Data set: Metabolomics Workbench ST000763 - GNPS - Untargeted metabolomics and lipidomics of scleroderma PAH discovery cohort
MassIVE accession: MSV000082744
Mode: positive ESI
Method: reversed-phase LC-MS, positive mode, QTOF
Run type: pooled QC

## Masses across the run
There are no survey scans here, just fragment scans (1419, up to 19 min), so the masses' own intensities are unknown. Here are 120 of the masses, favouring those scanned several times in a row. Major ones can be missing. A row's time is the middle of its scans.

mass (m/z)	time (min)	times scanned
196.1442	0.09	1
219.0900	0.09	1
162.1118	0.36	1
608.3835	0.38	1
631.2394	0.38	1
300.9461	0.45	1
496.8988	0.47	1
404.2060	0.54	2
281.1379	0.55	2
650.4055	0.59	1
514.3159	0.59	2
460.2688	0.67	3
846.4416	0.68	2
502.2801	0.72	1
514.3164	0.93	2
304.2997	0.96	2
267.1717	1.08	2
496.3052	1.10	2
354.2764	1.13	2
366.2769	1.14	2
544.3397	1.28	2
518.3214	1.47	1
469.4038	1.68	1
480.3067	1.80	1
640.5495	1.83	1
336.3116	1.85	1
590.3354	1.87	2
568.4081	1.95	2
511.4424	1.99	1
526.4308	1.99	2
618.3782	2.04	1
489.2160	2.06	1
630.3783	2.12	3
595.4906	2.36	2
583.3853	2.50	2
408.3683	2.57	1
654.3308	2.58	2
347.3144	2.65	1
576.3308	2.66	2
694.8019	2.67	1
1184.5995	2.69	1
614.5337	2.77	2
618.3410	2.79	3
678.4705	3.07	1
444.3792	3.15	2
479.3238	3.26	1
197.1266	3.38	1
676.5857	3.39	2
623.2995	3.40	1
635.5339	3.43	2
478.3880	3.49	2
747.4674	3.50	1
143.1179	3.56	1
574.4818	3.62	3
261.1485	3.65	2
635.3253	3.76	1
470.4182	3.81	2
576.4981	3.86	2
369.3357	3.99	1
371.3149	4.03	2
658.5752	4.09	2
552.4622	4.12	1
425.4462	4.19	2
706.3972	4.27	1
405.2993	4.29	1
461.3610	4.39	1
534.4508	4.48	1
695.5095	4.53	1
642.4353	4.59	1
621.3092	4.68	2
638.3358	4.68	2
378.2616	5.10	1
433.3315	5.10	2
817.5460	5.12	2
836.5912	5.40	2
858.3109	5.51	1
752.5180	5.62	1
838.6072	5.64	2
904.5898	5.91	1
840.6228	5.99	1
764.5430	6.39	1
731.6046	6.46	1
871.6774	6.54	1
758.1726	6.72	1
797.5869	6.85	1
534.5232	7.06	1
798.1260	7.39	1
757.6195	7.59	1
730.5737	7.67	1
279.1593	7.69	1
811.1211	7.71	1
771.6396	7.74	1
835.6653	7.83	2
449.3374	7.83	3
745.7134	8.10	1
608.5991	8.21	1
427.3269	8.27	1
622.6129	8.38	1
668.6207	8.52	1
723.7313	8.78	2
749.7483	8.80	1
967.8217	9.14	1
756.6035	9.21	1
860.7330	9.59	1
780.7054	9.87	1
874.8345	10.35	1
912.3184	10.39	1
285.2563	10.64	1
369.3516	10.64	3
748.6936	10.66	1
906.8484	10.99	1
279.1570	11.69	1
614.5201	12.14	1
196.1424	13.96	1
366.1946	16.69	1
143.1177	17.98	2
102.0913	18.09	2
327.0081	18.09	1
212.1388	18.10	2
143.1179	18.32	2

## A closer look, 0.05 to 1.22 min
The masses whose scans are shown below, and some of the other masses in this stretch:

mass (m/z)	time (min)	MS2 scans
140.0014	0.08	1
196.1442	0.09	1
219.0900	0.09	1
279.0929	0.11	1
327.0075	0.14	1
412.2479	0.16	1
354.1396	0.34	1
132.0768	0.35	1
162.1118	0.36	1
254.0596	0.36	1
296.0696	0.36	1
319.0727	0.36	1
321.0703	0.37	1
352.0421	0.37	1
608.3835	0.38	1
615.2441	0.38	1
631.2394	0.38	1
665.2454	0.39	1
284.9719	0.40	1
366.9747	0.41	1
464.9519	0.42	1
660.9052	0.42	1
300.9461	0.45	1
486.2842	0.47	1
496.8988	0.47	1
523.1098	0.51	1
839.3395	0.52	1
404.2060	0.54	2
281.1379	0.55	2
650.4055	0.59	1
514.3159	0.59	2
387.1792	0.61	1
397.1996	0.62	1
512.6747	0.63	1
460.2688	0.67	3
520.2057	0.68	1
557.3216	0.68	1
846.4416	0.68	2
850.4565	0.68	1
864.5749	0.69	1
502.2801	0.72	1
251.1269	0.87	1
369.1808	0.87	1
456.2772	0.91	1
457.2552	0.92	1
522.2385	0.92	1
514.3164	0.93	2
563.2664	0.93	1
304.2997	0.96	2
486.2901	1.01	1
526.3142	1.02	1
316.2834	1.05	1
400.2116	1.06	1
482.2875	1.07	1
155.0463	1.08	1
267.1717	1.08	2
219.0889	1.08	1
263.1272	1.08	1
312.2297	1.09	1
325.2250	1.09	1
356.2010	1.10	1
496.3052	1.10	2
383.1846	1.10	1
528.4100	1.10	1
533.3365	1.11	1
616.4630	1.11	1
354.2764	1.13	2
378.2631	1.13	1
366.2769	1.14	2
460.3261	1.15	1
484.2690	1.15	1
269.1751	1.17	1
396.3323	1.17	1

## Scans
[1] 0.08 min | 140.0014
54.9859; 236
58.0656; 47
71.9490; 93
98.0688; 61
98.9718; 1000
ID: Reads as inorganic or metal-containing ion. Estimated probability 0.80.

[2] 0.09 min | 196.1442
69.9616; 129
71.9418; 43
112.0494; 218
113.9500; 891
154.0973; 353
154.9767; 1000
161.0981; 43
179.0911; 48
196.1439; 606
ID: Best ion formula, uncertain: C10H18N3O+. Another ion of the same compound would help confirm this. Some main peaks are unassigned, so the spectrum may be mixed.

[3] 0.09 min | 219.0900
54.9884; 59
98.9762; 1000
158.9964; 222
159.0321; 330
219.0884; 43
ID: Reads as metal adduct ion. Estimated probability 0.71.

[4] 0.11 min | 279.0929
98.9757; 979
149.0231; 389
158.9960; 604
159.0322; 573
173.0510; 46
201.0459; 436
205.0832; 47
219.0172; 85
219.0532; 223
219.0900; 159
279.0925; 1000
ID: The ion is C18H16OP+. Some main peaks are unassigned, so the spectrum may be mixed.

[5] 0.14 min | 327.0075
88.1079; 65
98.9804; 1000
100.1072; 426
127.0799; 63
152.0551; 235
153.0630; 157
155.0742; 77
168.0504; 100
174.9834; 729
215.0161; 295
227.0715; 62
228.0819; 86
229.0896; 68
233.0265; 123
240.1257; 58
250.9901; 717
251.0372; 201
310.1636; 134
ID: The ion is C9H19Cl3O4P+. This scan alone may not settle the call.

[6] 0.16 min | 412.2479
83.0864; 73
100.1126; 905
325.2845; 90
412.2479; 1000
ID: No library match. Tentative formulas, best first: C25H34NO4+ 0.89. If right, neutral C25H33NO4, [M+H]+. Assuming C25H34NO4+: fragments: 100.1126 C6H14N+, 83.0864 C6H11+.

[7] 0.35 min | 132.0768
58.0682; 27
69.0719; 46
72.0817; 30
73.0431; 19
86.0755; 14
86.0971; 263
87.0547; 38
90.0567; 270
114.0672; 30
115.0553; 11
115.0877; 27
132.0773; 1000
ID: The ion is C4H10N3O2+. This scan alone may not settle the call.

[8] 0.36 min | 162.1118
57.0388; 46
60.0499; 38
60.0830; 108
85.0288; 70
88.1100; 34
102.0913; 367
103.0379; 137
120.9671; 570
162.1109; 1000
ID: The ion is C7H16NO3+.

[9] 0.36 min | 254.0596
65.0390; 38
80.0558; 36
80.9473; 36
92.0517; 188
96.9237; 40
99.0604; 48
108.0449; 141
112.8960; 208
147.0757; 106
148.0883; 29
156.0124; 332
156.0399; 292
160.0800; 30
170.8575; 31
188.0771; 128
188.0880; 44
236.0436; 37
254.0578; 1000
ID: Likely formula C10H11N3O3S ([M+H]+, ion C10H12N3O3S+).

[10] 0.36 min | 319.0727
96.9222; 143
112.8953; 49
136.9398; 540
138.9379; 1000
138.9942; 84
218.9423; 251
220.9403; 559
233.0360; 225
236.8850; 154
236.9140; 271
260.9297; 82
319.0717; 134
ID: The ion is C17H16ClO4+. Some main peaks are unassigned, so the spectrum may be mixed.

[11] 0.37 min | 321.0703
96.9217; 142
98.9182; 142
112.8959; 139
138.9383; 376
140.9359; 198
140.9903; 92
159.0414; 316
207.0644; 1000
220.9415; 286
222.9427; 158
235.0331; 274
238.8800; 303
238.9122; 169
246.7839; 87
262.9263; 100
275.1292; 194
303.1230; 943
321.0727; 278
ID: Best ion formula, uncertain: C17H16ClO4+. The selected precursor is its M+2 isotope peak.

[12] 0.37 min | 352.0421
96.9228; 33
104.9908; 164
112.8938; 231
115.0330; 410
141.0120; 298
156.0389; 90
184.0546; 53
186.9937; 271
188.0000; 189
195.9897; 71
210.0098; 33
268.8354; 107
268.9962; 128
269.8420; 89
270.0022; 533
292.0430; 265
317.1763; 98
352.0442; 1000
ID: Tentatively Meloxicam, Cc1cnc(NC(=O)C2=C(O)c3ccccc3S(=O)(=O)N2C)s1 (C14H13N3O4S2, [M+H]+). Estimated probability 0.68. Likely class: Benzothiazines.
Structure candidates for C14H13N3O4S2 [M+H]+, most likely first: Meloxicam, Cc1cnc(NC(=O)C2=C(O)c3ccccc3S(=O)(=O)N2C)s1 (0.68); Cc1csc(NC(=O)C2=C(O)c3ccccc3S(=O)(=O)N2C)n1 (0.03); something else (0.29)
Annotated peaks: 352.0442 precursor; 270.0022 C11H10O4S2+•; 188.0000 C6H6NO4S+; 186.9937 C6H5NO4S+•; 184.0546 C7H10N3OS+; 141.0120 C5H5N2OS+; 115.0330 C4H7N2S+

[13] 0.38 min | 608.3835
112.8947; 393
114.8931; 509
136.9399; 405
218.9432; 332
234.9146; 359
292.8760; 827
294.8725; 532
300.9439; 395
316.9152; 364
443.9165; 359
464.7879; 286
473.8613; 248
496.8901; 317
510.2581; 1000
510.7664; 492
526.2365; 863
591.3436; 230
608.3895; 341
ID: Best ion formula, uncertain: C26H58NO14+. This scan alone may not settle the call.

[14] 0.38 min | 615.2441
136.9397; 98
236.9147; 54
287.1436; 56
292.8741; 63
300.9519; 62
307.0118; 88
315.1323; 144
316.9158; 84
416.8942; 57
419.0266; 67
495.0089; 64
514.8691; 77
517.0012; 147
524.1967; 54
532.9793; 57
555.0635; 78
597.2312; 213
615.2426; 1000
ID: Best ion formula, uncertain: C33H35N4O8+.

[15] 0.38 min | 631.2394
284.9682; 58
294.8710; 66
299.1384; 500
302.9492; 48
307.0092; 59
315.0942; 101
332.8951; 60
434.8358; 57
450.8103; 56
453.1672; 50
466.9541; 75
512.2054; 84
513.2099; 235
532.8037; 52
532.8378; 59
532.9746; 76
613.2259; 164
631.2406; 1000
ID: Best ion formula, uncertain: C33H35N4O9+. Estimated probability 0.65.
Annotated peaks: 631.2406 precursor; 613.2259 C33H33N4O8+ (H2O lost); 315.0942 C11H15N4O7+; 299.1384 C17H19N2O3+

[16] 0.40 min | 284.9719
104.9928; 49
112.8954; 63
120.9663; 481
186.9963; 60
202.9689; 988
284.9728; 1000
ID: Reads as inorganic or metal-containing ion. Estimated probability 0.80.

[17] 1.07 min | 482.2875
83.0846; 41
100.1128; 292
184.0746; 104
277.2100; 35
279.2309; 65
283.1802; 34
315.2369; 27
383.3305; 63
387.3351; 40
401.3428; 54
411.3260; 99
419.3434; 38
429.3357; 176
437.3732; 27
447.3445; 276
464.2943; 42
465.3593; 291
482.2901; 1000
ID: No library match. No confident formula. Small ions: 100.1128 C6H14N+, 83.0846 C6H11+.

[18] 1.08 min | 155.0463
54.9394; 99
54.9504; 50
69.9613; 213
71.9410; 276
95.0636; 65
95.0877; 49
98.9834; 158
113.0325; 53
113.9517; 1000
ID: Reads as inorganic or metal-containing ion. Estimated probability 0.80.

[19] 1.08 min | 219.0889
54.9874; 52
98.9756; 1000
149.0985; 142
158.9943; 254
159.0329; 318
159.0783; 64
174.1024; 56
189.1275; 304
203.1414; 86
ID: Reads as metal adduct ion. Estimated probability 0.71.

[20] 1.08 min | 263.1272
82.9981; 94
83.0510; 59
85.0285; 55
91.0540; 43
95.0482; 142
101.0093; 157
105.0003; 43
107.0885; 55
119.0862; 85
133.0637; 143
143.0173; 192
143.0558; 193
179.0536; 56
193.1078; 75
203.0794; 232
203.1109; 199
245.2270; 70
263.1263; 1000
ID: The ion is C15H19O4+. This scan alone may not settle the call.

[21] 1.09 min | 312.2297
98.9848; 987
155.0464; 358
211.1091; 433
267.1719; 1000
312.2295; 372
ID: Likely formula C14H31O4P ([M+NH4]+, ion C14H35NO4P+). Estimated probability 0.71. Likely class: Organic phosphoric acids and derivatives.
Structure candidates for C14H31O4P [M+NH4]+, most likely first: dibutyl hexyl phosphate, CCCCCCOP(=O)(OCCCC)OCCCC (0.11); butyl ethyl octyl phosphate, CCCCCCCCOP(=O)(OCC)OCCCC (0.04); something else (0.85)
Annotated peaks: 312.2295 precursor; 267.1719 C12H28O4P+ (C2H7N lost); 211.1091 C8H20O4P+; 155.0464 C4H12O4P+; 98.9848 H4O4P+

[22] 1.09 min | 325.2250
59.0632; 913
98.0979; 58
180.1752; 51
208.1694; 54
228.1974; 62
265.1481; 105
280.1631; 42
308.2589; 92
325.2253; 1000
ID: Best ion formula, uncertain: C14H34N2O4P+. Another ion of the same compound would help confirm this.

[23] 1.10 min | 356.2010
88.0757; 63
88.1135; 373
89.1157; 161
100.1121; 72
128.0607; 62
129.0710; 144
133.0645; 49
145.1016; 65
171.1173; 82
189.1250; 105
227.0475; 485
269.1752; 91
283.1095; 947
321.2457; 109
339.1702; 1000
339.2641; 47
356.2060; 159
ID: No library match. No confident formula. Small ions: 171.1173 C13H15+, 145.1016 C11H13+, 100.1121 C6H14N+, 88.0757 C4H10NO+.

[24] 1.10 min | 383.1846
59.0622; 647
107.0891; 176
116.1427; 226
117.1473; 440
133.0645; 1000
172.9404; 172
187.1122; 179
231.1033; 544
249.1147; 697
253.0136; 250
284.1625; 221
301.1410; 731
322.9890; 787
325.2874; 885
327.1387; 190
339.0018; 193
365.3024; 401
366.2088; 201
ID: Best ion formula, uncertain: C23H27O5+.

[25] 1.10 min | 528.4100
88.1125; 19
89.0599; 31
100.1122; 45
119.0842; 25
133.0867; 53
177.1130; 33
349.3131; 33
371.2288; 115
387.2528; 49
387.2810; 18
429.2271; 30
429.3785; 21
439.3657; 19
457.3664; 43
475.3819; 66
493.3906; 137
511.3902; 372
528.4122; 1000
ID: The ion is C26H58NO9+. This scan alone may not settle the call.

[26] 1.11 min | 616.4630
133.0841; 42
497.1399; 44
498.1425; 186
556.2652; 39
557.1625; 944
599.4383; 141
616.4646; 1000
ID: The ion is C30H66NO11+. This scan alone may not settle the call.

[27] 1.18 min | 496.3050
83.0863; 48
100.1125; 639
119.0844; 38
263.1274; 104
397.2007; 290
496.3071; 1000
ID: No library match. Tentative formulas, best first: C30H42NO5+ 0.71. Assuming C30H42NO5+: peaks explained: 397.2007 C24H29O5+, 263.1274 C15H19O4+, 100.1125 C6H14N+, 83.0863 C6H11+.

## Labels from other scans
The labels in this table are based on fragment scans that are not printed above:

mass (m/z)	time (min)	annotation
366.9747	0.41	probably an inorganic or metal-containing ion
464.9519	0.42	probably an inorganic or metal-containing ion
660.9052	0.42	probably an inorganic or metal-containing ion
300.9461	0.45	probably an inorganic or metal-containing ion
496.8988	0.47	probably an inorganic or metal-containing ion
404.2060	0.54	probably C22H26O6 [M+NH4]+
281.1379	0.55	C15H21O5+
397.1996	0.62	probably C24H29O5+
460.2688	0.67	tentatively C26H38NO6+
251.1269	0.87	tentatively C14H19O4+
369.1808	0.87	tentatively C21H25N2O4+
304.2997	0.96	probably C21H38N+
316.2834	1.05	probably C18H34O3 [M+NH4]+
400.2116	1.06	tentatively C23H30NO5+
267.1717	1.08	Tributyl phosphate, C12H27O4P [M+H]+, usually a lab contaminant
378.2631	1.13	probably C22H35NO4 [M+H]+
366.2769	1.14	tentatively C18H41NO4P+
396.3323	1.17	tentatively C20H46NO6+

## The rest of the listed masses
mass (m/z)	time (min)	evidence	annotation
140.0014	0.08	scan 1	probably an inorganic or metal-containing ion
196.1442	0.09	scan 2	tentatively C10H18N3O+ (the spectrum may be mixed)
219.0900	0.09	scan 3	probably a metal adduct ion
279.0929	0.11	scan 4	probably C18H16OP+ (the spectrum may be mixed)
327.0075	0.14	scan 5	probably C9H19Cl3O4P+
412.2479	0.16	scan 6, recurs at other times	unknown (perhaps background, or a peak's tail)
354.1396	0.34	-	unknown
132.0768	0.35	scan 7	probably C4H10N3O2+
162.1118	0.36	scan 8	probably C7H16NO3+
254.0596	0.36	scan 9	probably C10H11N3O3S [M+H]+
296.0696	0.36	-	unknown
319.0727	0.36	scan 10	probably C17H16ClO4+ (the spectrum may be mixed)
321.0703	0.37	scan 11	perhaps an isotope peak of C17H16ClO4+
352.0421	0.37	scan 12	tentatively Meloxicam, C14H13N3O4S2 [M+H]+
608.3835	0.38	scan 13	tentatively C26H58NO14+
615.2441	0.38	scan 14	tentatively C33H35N4O8+
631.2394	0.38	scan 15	tentatively C33H35N4O9+
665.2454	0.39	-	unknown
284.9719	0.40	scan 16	probably an inorganic or metal-containing ion
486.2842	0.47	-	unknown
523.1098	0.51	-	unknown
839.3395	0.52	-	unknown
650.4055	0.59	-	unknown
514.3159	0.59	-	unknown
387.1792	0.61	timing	probably [M+H]+ of the molecule that gives 404.2060 (C22H26O6)
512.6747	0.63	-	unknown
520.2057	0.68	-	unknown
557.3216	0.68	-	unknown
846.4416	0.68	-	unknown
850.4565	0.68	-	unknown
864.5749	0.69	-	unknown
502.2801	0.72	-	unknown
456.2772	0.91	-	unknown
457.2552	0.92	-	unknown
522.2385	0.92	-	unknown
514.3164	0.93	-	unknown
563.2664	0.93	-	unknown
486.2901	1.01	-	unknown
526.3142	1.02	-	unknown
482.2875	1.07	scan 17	unknown
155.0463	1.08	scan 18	probably an inorganic or metal-containing ion
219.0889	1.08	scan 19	probably a metal adduct ion
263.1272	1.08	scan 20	probably C15H19O4+
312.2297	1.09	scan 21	probably C14H31O4P [M+NH4]+
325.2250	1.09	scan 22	tentatively C14H34N2O4P+
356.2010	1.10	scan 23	unknown
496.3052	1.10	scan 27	unknown
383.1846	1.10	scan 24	tentatively C23H27O5+
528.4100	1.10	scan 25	probably C26H58NO9+
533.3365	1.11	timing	probably [2M+H]+ of the molecule that gives 267.1717 (Tributyl phosphate), usually a lab contaminant
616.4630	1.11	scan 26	probably C30H66NO11+
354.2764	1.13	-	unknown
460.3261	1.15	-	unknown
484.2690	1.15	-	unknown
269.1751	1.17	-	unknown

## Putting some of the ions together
- At 0.54 min, 2 masses probably come from one molecule, C22H26O6: 404.2060 [M+NH4]+ and 387.1792 [M+H]+.
- At 1.08 min, 2 masses probably come from one molecule, Tributyl phosphate (C12H27O4P), usually a lab contaminant: 267.1717 [M+H]+ and 533.3365 [2M+H]+.